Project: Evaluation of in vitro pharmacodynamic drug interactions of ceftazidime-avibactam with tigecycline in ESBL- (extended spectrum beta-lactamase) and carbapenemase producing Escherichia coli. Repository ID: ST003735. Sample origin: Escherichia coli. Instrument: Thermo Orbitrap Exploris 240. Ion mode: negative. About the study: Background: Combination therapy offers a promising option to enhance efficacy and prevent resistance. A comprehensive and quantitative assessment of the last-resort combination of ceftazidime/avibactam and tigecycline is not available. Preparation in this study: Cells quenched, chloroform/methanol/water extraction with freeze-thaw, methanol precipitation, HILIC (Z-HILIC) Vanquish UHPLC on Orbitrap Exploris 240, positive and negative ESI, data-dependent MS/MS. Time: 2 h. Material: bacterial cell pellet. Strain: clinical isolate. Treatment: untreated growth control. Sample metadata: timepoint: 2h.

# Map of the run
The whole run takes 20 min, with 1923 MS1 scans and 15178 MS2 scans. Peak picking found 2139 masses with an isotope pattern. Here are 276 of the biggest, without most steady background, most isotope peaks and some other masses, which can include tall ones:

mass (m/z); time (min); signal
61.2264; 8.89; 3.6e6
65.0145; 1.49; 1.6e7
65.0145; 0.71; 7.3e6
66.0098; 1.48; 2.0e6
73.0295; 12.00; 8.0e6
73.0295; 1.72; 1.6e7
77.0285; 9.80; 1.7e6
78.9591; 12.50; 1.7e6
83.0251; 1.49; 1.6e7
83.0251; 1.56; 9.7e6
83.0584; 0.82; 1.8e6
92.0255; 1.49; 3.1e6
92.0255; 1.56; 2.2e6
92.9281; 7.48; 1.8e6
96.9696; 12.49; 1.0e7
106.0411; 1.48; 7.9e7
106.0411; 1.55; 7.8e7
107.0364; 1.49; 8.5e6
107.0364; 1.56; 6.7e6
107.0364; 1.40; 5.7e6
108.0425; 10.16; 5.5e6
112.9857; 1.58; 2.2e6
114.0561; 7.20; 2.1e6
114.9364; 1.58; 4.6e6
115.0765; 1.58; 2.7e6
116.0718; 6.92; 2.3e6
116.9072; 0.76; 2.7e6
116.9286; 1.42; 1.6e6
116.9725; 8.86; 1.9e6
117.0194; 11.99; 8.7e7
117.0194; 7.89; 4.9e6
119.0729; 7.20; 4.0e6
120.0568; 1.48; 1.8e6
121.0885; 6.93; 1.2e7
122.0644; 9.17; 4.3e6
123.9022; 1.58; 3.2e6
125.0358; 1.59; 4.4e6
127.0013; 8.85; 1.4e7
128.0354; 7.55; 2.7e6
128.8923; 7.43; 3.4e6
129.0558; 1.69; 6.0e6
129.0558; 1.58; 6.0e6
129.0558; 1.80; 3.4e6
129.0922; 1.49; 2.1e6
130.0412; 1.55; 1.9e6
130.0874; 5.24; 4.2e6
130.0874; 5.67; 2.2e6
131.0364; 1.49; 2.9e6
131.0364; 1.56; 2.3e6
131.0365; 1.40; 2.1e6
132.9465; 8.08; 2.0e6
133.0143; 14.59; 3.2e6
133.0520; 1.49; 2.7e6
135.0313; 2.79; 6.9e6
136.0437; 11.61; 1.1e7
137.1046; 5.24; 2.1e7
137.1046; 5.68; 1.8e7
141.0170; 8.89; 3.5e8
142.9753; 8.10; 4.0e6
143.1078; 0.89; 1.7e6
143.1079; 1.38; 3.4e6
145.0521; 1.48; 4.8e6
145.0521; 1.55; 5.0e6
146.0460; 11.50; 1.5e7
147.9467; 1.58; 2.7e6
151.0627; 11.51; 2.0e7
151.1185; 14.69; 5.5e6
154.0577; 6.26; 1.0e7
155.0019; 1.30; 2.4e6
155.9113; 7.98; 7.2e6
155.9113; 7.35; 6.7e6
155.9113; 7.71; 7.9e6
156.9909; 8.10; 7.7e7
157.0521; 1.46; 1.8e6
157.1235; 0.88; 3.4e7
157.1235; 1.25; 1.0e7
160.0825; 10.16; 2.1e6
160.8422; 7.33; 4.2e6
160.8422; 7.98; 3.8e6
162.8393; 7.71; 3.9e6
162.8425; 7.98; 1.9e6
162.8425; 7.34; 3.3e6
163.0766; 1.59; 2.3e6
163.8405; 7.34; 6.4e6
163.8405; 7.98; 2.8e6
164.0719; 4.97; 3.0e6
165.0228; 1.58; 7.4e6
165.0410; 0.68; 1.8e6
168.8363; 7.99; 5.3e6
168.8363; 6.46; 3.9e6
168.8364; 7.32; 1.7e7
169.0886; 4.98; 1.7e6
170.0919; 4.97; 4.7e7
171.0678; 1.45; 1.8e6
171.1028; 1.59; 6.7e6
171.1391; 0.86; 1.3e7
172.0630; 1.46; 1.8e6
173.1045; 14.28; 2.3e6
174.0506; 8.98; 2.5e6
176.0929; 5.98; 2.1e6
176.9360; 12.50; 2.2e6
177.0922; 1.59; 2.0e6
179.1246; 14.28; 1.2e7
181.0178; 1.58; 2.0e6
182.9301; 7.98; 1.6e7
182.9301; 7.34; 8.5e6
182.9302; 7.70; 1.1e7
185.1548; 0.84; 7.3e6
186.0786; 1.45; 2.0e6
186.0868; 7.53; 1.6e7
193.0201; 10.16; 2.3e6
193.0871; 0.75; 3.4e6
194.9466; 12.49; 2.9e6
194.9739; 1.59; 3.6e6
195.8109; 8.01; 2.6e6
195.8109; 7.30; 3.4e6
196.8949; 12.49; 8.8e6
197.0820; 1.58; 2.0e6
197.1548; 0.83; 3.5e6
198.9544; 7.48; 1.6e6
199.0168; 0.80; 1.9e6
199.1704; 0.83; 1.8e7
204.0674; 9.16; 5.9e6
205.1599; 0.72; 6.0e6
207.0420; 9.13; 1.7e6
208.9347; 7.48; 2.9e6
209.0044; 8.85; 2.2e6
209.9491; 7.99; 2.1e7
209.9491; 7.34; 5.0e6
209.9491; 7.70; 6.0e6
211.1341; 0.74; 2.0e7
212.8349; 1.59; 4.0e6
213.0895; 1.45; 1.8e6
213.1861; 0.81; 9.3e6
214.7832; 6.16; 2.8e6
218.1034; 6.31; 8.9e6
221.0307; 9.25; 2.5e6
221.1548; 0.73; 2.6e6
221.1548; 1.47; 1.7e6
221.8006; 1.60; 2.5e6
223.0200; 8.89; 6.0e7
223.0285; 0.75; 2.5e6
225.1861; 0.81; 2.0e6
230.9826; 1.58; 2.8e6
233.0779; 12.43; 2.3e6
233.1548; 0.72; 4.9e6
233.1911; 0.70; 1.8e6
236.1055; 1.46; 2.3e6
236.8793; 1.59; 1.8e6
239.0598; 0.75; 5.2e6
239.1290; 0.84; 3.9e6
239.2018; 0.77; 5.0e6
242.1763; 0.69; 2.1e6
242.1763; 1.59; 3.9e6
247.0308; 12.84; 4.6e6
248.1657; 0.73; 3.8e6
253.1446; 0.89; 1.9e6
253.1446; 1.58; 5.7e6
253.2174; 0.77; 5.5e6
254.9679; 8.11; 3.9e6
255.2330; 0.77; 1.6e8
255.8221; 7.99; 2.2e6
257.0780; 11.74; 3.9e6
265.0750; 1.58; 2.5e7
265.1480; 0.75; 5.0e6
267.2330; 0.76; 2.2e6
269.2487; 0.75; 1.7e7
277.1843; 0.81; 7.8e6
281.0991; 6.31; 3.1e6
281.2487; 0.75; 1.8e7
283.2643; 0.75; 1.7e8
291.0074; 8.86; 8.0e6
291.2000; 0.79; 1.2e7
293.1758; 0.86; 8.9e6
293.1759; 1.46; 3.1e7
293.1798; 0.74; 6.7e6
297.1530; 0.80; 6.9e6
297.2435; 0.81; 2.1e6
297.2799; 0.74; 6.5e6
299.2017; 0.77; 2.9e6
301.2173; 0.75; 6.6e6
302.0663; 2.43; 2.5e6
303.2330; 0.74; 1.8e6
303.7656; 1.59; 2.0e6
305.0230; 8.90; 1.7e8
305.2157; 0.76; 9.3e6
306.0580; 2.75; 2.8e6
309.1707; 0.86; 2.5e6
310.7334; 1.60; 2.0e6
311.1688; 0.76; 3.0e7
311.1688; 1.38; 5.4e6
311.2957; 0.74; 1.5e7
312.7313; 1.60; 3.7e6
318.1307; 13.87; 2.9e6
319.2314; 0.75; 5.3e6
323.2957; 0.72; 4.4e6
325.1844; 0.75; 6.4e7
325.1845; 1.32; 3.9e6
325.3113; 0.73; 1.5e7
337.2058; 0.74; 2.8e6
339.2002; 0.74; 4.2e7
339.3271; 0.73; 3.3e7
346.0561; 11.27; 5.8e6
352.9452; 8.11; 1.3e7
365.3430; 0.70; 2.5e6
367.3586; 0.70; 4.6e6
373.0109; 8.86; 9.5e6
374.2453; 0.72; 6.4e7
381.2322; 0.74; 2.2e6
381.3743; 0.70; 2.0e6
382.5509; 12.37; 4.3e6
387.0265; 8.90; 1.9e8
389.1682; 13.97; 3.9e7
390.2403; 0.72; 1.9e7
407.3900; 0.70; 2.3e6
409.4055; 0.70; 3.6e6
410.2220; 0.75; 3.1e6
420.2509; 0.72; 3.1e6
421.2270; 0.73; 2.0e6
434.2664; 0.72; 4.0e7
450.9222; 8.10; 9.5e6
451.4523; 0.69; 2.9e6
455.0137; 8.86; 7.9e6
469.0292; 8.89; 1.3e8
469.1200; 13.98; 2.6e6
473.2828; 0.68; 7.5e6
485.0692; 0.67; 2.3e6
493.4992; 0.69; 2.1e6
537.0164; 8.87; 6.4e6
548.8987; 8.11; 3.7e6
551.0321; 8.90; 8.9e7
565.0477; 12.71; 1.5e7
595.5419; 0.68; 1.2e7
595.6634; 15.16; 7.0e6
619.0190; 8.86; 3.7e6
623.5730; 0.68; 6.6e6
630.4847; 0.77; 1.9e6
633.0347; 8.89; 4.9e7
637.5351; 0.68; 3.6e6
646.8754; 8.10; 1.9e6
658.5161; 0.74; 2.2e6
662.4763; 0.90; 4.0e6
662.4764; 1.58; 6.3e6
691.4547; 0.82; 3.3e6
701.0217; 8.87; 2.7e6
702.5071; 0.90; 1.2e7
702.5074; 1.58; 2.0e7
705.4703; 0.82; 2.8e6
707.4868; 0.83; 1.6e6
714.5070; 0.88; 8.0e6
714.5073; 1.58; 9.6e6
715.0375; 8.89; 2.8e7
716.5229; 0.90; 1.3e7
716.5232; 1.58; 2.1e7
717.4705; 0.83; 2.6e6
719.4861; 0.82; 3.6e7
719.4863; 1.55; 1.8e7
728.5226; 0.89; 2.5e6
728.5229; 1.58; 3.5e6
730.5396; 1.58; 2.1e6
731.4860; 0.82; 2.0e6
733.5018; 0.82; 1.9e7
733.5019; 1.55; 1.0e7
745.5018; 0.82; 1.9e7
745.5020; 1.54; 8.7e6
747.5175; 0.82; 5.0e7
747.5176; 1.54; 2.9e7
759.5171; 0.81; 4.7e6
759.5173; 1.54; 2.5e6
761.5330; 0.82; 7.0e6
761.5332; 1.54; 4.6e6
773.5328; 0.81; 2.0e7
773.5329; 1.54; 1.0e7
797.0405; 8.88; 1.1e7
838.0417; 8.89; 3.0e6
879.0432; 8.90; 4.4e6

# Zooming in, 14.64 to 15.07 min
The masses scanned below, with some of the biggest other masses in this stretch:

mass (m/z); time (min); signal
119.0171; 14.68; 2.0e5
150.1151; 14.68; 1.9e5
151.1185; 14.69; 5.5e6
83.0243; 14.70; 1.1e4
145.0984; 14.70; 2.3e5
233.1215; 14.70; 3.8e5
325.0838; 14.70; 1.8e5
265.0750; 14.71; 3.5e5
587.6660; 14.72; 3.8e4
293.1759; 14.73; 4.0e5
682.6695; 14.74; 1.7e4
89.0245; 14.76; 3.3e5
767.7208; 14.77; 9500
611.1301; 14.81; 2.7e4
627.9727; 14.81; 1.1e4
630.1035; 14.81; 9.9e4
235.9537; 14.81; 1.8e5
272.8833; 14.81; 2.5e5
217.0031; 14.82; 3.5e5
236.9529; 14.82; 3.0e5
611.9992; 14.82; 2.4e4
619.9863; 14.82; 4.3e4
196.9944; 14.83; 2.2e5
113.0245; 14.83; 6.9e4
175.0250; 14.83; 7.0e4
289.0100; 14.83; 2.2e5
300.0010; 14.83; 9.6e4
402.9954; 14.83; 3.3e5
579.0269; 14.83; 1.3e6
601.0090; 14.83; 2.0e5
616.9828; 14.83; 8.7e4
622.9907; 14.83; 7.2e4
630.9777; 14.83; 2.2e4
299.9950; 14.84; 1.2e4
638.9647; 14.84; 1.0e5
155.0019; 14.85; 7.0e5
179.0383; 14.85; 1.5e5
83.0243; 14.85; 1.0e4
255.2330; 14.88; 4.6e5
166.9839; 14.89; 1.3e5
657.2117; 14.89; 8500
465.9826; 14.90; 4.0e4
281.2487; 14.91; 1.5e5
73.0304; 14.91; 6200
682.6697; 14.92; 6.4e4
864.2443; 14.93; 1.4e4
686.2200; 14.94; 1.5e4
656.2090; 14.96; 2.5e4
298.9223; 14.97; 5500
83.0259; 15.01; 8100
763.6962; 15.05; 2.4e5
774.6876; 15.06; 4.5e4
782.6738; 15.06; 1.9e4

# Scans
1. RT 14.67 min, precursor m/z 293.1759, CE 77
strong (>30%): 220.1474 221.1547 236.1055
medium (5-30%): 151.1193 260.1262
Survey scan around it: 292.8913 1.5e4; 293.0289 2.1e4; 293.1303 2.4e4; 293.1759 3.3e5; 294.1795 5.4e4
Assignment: Candidate ion formulas, none certain: C17H25O4-, score 0.90. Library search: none.

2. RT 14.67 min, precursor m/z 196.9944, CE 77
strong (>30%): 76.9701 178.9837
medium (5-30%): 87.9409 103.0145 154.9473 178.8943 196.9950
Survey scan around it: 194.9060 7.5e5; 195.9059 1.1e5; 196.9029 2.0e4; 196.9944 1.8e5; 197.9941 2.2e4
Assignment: Likely inorganic or metal-containing ion. (p = 0.80)

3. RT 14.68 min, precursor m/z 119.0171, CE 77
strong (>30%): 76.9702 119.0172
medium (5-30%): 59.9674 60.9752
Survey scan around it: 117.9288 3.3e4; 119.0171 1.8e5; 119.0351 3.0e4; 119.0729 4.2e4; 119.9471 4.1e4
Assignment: Tentative composition C4H7O2S-. (p = 0.51). Likely class: Sulfonyls.
Peaks: 119.0172 = C4H7O2S- precursor; 76.9702 = CHO2S- (C3H6 lost); 60.9752 = CHOS- (C3H6O lost)

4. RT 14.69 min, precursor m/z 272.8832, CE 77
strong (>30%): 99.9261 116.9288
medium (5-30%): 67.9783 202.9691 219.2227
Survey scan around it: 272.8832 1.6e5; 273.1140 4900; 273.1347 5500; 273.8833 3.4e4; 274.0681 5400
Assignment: Likely inorganic or metal-containing ion. (p = 0.65)

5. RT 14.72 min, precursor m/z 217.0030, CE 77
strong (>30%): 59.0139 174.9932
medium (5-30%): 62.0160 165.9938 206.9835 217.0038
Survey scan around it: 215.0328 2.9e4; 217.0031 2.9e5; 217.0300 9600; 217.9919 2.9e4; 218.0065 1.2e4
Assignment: Neutral losses: C2H2O to 174.9932. Candidate ion formulas, none certain: C4H11O6P2-, score 0.21. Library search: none.

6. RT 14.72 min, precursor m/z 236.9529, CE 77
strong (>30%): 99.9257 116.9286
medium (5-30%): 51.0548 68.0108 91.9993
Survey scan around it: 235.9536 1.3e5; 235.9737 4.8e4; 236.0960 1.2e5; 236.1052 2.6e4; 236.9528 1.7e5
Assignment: Likely inorganic or metal-containing ion. This scan alone may not settle the call. (p = 0.78)

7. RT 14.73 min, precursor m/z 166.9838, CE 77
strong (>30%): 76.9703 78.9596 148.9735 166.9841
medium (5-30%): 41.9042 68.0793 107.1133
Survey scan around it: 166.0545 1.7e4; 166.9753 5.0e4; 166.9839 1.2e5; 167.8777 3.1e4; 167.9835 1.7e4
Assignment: Tentative composition C4H7O3S2-. This scan alone may not settle the call. (p = 0.90).
Peaks: 166.9841 = C4H7O3S2- precursor; 148.9735 = C4H5O2S2- (H2O lost); 76.9703 = CHO2S- (C3H6OS lost)

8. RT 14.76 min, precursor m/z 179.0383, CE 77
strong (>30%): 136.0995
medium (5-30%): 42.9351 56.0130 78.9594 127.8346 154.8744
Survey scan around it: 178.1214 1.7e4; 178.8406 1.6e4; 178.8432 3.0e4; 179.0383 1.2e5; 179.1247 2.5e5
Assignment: Tentative composition C6H11O4S-. Another ion of the same compound would help confirm this. Much of the strong signal is not assigned to this ion. The spectrum may be mixed.

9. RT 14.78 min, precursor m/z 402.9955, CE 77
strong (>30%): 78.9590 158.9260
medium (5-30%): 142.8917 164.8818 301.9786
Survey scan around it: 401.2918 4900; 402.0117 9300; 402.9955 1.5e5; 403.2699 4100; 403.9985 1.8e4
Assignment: [M-H]- of C9H14N2O12P2; probably Uridine 5'-diphosphate, O=c1ccn(C2OC(COP(=O)(O)OP(=O)(O)O)C(O)C2O)c(=O)[nH]1 or a near isomer. (p = 0.90). Likely class: Pyrimidine nucleotides.
Peaks: 78.9590 = O3P-
Chance of each structure for C9H14N2O12P2 [M-H]-: Uridine 5'-diphosphate, O=c1ccn(C2OC(COP(=O)(O)OP(=O)(O)O)C(O)C2O)c(=O)[nH]1, p=48%; O=c1ccn(C2OC(CO)C(OP(=O)(O)OP(=O)(O)O)C2O)c(=O)[nH]1, p=10%; O=c1ccn(C2OC(COP(=O)(O)O)C(OP(=O)(O)O)C2O)c(=O)[nH]1, p=6%; not listed, p=36%

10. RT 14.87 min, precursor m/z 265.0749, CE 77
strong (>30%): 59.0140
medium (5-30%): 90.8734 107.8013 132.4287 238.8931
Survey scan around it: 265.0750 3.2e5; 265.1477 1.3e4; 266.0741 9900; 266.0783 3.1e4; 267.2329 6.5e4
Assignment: Tentative composition C10H17O6S-. Much of the strong signal is not assigned to this ion.

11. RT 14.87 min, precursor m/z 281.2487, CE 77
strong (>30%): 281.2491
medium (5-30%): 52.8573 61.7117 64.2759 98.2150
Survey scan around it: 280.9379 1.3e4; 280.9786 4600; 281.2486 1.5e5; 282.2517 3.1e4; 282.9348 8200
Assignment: Composition C18H33O2-; not identified further. This scan alone may not settle the call.

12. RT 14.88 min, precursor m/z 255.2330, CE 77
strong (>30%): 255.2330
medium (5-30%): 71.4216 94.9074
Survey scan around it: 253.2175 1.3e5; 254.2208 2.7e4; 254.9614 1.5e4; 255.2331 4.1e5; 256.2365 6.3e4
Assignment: Composition C16H31O2-; not identified further. This scan alone may not settle the call.

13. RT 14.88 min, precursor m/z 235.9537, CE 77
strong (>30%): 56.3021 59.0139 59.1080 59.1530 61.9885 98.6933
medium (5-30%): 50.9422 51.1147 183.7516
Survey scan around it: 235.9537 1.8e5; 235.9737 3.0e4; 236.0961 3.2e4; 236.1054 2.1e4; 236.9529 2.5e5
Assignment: Likely inorganic or metal-containing ion. This scan alone may not settle the call. (p = 0.78)

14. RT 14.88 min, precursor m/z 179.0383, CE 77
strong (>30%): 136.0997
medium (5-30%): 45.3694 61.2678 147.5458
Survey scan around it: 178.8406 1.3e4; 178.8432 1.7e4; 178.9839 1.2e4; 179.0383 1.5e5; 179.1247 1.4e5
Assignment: Tentative composition C6H11O4S-. Another ion of the same compound would help confirm this. Much of the strong signal is not assigned to this ion. The spectrum may be mixed.

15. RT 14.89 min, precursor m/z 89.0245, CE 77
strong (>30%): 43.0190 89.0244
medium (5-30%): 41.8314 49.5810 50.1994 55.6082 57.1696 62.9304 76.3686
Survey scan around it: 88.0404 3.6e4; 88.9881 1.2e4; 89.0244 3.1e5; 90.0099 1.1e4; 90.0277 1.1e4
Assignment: Composition C3H5O3-; not identified further. This scan alone may not settle the call.

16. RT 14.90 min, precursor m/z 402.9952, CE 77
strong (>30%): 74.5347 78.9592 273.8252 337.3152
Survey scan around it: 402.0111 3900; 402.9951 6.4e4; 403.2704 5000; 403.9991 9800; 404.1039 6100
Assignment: [M-H]- of C9H14N2O12P2; probably Uridine 5'-diphosphate, O=c1ccn(C2OC(COP(=O)(O)OP(=O)(O)O)C(O)C2O)c(=O)[nH]1 or a near isomer. Much of the strong signal is not assigned to this ion.

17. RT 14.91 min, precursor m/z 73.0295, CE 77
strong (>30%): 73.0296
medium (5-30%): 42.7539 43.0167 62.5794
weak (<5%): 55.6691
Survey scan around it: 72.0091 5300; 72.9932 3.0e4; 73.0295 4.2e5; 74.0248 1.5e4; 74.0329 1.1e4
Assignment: Composition C3H5O2-; not identified further. This scan alone may not settle the call.

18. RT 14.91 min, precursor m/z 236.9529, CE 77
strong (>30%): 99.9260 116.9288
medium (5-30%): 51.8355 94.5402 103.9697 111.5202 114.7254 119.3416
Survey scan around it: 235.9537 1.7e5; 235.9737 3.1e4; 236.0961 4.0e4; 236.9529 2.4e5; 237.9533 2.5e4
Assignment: Likely inorganic or metal-containing ion. This scan alone may not settle the call. (p = 0.78)

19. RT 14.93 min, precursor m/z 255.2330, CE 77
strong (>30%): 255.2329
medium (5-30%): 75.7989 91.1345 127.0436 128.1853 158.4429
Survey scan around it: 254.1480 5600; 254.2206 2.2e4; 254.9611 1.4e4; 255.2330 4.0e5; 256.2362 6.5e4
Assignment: Composition C16H31O2-; not identified further. This scan alone may not settle the call.

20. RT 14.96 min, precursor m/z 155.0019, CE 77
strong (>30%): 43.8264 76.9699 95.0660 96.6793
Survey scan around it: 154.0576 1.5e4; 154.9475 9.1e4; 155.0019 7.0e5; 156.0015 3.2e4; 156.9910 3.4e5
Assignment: Composition C3H7O5S-; not identified further. This scan alone may not settle the call.

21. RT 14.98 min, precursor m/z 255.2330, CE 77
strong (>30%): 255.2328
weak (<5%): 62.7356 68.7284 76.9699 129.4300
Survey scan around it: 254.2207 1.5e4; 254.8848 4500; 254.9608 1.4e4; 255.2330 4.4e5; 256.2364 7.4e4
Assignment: Composition C16H31O2-; not identified further. This scan alone may not settle the call.

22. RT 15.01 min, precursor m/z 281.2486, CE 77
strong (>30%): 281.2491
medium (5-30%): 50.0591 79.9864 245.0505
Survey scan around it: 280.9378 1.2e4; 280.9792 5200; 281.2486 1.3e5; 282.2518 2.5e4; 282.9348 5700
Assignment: Composition C18H33O2-; not identified further.

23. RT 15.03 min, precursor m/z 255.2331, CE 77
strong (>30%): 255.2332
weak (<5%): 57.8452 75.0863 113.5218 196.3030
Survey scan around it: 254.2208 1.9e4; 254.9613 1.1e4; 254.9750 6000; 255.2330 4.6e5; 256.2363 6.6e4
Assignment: Composition C16H31O2-; not identified further. This scan alone may not settle the call.

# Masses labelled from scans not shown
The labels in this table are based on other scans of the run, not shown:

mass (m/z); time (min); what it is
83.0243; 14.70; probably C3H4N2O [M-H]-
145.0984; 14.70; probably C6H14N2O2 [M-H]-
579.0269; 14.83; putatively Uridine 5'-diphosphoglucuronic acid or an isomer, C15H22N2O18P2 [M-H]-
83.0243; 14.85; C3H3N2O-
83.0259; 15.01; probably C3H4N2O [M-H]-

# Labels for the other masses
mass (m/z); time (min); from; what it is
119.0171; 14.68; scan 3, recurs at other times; tentatively C4H7O2S- (perhaps background, or a peak's tail)
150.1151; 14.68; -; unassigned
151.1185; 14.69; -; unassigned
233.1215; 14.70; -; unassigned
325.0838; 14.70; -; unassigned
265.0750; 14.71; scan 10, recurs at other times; tentatively C10H17O6S- (the spectrum may be mixed) (perhaps background, or a peak's tail)
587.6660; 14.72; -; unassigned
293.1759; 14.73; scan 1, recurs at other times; unassigned (perhaps background, or a peak's tail)
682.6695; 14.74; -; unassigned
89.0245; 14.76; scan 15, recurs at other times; probably C3H5O3- (perhaps background, or a peak's tail)
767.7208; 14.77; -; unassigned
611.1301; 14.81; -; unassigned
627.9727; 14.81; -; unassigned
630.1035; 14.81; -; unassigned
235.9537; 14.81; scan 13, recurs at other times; probably an inorganic or metal-containing ion (perhaps background, or a peak's tail)
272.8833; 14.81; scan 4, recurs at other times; probably an inorganic or metal-containing ion (perhaps background, or a peak's tail)
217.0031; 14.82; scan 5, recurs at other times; unassigned (perhaps background, or a peak's tail)
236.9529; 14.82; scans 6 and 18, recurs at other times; probably an inorganic or metal-containing ion (perhaps background, or a peak's tail)
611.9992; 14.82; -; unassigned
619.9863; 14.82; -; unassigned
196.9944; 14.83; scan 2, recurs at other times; probably an inorganic or metal-containing ion (perhaps background, or a peak's tail)
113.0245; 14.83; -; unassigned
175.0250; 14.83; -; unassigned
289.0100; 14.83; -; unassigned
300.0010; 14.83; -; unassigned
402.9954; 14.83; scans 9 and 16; likely Uridine 5'-diphosphate or an isomer, C9H14N2O12P2 [M-H]-
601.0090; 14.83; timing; probably [M+Na-2H]- of the molecule that gives 579.0269 (putatively Uridine 5'-diphosphoglucuronic acid or an isomer)
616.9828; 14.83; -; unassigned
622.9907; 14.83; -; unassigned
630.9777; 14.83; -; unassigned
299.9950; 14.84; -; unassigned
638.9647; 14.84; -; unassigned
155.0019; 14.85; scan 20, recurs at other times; probably C3H7O5S- (perhaps background, or a peak's tail)
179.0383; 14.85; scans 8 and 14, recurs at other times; tentatively C6H11O4S- (the spectrum may be mixed) (perhaps background, or a peak's tail)
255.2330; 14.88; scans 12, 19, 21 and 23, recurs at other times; probably C16H31O2- (perhaps background, or a peak's tail)
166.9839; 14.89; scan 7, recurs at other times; tentatively C4H7O3S2- (perhaps background, or a peak's tail)
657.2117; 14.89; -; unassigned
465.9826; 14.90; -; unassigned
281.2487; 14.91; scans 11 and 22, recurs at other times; probably C18H33O2- (perhaps background, or a peak's tail)
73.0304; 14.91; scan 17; probably C3H5O2-
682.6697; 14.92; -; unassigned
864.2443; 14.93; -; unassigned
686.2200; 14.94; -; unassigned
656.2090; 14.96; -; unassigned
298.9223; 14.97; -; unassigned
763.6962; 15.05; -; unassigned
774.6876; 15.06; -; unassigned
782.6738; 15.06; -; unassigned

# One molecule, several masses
- At 14.83 min, 2 masses probably come from one molecule, putatively Uridine 5'-diphosphoglucuronic acid or an isomer (C15H22N2O18P2): 579.0269 [M-H]- and 601.0090 [M+Na-2H]-.